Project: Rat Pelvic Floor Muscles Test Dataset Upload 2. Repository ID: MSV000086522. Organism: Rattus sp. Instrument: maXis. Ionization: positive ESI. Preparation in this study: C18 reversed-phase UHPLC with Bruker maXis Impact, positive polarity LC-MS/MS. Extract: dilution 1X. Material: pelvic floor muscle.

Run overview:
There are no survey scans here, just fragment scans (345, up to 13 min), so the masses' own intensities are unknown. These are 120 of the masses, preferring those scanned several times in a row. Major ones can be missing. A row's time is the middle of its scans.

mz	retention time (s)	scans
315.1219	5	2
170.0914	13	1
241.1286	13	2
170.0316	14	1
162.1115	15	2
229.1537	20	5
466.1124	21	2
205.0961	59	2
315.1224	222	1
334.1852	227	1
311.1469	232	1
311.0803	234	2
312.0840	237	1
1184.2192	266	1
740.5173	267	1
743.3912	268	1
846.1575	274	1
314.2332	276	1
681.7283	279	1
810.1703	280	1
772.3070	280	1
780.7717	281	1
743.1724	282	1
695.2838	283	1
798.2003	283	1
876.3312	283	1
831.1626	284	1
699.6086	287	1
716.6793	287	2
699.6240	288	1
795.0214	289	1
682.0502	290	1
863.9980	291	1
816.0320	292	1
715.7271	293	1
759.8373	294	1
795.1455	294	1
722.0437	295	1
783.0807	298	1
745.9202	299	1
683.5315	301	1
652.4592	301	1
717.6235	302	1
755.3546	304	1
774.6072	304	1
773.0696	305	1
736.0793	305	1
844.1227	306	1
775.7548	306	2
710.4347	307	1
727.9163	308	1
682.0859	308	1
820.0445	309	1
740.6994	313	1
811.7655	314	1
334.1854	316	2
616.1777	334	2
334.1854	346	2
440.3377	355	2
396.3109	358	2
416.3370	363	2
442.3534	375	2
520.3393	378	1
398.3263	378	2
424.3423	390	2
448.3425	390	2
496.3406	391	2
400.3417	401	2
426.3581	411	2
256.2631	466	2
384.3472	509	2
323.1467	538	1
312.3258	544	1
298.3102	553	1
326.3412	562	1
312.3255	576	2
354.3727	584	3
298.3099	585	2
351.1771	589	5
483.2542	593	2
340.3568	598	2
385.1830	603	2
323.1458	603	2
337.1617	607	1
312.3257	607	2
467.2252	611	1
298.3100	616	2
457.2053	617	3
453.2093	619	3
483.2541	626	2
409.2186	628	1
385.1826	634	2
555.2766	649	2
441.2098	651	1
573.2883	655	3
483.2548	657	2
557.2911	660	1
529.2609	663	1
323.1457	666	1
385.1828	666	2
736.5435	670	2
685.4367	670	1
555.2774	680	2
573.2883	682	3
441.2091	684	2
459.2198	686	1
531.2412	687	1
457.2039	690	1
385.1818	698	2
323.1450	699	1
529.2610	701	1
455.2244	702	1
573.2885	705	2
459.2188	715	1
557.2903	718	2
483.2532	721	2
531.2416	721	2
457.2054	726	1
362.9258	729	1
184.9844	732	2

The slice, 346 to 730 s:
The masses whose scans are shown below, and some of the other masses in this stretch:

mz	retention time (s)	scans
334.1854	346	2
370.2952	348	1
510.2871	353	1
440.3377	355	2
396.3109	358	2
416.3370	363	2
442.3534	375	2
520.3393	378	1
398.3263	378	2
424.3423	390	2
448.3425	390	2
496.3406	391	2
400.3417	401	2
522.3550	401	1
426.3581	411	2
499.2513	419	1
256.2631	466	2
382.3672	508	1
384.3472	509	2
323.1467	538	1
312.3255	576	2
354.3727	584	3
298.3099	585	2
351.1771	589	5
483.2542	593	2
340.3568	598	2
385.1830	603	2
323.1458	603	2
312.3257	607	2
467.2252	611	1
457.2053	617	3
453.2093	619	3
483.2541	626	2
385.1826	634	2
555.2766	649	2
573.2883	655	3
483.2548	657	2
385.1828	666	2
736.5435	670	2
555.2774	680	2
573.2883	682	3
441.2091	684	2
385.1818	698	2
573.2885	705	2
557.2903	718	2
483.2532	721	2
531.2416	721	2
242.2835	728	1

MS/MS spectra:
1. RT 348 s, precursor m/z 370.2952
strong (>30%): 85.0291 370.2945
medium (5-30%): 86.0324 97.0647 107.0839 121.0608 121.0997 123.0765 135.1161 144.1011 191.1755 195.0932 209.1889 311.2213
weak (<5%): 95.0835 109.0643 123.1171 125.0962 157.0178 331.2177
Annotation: acylcarnitine; CAR 14:1; C21H39NO4; [M+H]+.

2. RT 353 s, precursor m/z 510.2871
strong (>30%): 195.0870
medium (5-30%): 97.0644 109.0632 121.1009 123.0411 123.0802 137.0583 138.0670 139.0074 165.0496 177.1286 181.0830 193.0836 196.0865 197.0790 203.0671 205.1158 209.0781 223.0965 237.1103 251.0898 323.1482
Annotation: By mass alone: 123.0802 C8H11O+, 121.1009 C9H13+, 97.0644 C6H9O+. Formula: undetermined. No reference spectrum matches.

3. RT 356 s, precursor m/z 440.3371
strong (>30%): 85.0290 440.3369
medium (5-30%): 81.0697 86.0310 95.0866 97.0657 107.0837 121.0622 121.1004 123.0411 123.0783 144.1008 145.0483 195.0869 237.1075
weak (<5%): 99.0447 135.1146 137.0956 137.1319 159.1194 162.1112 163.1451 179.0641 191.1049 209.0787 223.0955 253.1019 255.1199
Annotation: Fragment formulas: 144.1008 C7H14NO2+, 85.0290 C4H5O2+. Level 3: CAR 18:2;O | C25H45NO5 | [M+H]+.

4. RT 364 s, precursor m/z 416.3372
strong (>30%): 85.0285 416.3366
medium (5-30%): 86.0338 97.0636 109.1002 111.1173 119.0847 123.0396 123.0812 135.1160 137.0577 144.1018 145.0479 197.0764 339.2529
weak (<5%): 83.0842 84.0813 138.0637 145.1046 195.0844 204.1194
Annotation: Fragments are those of a acylcarnitine. Mass fits CAR 16:0;O, C23H45NO5, as [M+H]+.

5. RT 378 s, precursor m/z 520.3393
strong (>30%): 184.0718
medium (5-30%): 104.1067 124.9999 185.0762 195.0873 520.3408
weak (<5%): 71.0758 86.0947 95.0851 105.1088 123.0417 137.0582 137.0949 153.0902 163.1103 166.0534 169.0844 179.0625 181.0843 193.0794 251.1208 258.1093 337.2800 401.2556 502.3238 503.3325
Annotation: Fragments: 184.0718 C5H15NO4P+, 104.1067 C5H14NO+. Fragments are those of a lysophosphatidylcholine. Mass fits LPC 18:2, C26H50NO7P, as [M+H]+. The chain is known only by its carbons and double bonds.

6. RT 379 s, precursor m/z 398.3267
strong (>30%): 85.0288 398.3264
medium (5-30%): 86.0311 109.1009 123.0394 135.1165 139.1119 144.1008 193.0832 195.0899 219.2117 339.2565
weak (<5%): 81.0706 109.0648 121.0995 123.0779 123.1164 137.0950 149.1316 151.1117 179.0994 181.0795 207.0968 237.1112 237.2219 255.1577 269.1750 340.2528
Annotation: Likely formula C23H44NO4 ([M]+, ion C23H44NO4+). Class: Fatty Acyls.

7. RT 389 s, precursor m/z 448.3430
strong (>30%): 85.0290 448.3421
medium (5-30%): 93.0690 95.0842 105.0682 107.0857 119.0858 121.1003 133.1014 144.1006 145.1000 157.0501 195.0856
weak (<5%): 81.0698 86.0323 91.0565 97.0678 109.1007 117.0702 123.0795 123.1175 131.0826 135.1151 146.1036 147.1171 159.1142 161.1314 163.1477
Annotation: By mass alone: 157.0501 C8H5N4+, 133.1014 C10H13+, 121.1003 C9H13+, 107.0857 C8H11+, 93.0690 C7H9+. Formula: undetermined. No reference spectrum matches.

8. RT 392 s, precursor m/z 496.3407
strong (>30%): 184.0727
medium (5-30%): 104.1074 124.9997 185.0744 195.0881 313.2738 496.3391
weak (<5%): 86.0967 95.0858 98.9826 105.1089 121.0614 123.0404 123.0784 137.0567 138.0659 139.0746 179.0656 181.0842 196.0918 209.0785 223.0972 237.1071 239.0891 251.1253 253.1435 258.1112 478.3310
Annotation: Composition C24H51NO7P+; not identified further. Class: Glycerophospholipids.

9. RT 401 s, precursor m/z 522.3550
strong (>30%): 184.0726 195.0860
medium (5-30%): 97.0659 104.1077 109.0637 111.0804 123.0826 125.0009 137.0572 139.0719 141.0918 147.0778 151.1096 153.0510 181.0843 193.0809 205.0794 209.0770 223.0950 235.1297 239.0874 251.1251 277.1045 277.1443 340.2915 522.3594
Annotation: Assigned ions: 223.0950 C12H15O4+, 184.0726 C5H15NO4P+, 111.0804 C7H11O+, 109.0637 C7H9O+. [M+H]+ of LPC 18:1, C26H52NO7P (rule-based lipid annotation).

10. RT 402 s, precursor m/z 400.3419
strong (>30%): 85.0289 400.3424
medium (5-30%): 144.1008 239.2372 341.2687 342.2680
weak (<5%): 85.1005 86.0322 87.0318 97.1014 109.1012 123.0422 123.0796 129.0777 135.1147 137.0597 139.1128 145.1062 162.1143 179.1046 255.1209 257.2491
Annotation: CAR 16:0, C23H45NO4, [M+H]+; acylcarnitine by its class-specific fragments.

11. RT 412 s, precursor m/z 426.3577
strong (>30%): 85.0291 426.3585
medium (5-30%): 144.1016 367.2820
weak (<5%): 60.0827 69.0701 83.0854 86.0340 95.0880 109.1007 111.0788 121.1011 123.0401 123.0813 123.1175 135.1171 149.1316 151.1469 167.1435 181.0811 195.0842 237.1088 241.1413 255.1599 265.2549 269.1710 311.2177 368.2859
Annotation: CAR 18:1, C25H47NO4, [M+H]+; acylcarnitine by its class-specific fragments. Double-bond position and branching are not determined.

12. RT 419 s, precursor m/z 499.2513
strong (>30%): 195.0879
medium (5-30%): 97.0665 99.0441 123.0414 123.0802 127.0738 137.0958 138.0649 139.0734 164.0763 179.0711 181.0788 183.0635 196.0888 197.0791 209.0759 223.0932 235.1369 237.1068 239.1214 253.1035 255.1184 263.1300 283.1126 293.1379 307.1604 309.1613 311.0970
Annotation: By mass alone: 137.0958 C9H13O+, 123.0802 C8H11O+, 99.0441 C5H7O2+. Formula: undetermined. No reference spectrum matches.

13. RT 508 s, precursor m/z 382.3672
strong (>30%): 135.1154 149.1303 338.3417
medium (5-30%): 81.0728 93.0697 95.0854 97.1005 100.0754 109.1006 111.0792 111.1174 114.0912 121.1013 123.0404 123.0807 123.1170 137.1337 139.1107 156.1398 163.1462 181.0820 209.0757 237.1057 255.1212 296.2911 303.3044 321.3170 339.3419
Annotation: By mass alone: 123.1170 C9H15+, 114.0912 C6H12NO+, 109.1006 C8H13+, 97.1005 C7H13+, 95.0854 C7H11+. Formula: undetermined. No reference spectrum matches.

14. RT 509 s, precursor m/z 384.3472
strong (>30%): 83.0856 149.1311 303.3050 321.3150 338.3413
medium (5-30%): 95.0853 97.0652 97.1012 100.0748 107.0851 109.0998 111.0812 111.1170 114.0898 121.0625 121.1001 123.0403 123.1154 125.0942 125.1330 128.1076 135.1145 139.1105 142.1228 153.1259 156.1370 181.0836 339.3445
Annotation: Peaks explained: 338.3413 C22H44NO+, 321.3150 C22H41O+, 149.1311 C11H17+, 97.1012 C7H13+, 95.0853 C7H11+, 83.0856 C6H11+. Likely formula C23H45NO3 ([M+H]+, ion C23H46NO3+).
Candidates for C23H45NO3 [M+H]+, with the chance of each: 14% 23-amino-23-oxotricosanoic acid, NC(=O)CCCCCCCCCCCCCCCCCCCCCC(=O)O; 86% not listed

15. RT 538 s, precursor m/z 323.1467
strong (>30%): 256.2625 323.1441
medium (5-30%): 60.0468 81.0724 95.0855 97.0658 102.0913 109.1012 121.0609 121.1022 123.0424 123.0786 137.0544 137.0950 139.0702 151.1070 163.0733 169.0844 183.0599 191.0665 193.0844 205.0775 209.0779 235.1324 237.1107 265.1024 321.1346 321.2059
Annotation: Best ion formula, uncertain: C16H20N4NaO2+.

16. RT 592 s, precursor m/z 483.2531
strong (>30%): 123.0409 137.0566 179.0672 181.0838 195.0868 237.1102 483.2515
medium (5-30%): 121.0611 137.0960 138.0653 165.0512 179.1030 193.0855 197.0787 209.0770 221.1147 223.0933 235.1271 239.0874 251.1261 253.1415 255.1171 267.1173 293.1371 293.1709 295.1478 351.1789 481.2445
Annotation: By mass alone: 138.0653 C6H8N3O+, 137.0960 C9H13O+. Candidate ion formulas, none certain: C21H35N6O7+ 0.11. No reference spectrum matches.

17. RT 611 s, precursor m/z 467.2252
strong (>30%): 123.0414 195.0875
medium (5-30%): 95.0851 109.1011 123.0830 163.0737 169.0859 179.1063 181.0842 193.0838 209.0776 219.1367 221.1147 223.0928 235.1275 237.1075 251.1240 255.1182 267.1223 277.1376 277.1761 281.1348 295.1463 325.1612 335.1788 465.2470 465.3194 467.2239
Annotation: By mass alone: 169.0859 C9H13O3+, 109.1011 C8H13+, 95.0851 C7H11+. Formula: undetermined. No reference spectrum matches.

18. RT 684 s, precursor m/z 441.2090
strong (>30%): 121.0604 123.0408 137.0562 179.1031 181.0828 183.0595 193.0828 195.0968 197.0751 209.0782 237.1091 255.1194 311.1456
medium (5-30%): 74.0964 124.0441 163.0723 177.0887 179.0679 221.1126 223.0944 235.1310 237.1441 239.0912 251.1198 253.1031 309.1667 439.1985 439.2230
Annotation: Losses from the precursor: C5H8O4 to 309.1667. By mass alone: 74.0964 C4H12N+. Formula: undetermined. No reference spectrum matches.

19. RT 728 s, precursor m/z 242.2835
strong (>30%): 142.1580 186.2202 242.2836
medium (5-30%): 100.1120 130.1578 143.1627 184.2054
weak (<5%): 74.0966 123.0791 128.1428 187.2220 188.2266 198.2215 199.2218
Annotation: [M]+ of C16H36N: Tetrabutylammonium, CCCC[N+](CCCC)(CCCC)CCCC. Class: Organonitrogen compounds.
Candidates for C16H36N [M]+, with the chance of each: 97% Tetrabutylammonium, CCCC[N+](CCCC)(CCCC)CCCC; 3% not listed

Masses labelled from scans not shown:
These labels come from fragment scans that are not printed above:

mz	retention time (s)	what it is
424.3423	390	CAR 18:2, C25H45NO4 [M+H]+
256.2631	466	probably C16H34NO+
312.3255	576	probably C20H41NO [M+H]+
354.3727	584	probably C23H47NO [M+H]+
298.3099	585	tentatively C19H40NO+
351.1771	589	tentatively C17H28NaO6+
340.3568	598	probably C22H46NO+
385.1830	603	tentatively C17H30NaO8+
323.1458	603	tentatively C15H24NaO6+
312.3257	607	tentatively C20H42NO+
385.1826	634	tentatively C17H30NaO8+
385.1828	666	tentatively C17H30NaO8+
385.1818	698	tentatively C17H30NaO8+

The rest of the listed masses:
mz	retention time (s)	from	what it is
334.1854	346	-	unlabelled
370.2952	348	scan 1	CAR 14:1, C21H39NO4 [M+H]+
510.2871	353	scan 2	unlabelled
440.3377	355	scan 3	CAR 18:2;O, C25H45NO5 [M+H]+
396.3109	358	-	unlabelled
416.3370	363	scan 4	CAR 16:0;O, C23H45NO5 [M+H]+
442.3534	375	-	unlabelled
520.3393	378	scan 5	LPC 18:2, C26H50NO7P [M+H]+
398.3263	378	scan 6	probably C23H44NO4 [M]+
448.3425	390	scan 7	unlabelled
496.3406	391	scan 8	C24H51NO7P+
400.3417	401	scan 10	CAR 16:0, C23H45NO4 [M+H]+
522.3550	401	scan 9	LPC 18:1, C26H52NO7P [M+H]+
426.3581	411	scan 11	CAR 18:1, C25H47NO4 [M+H]+
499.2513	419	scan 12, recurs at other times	unlabelled (perhaps background, or a peak's tail)
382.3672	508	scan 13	unlabelled
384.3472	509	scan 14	probably C23H45NO3 [M+H]+
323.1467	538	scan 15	tentatively C16H20N4NaO2+
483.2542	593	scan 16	unlabelled
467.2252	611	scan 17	unlabelled
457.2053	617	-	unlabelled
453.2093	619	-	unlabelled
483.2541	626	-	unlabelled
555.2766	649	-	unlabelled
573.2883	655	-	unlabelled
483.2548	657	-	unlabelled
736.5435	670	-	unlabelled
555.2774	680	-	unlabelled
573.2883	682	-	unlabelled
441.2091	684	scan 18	unlabelled
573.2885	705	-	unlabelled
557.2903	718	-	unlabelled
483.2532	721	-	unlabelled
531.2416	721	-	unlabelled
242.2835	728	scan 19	Tetrabutylammonium, C16H36N [M]+, usually a lab contaminant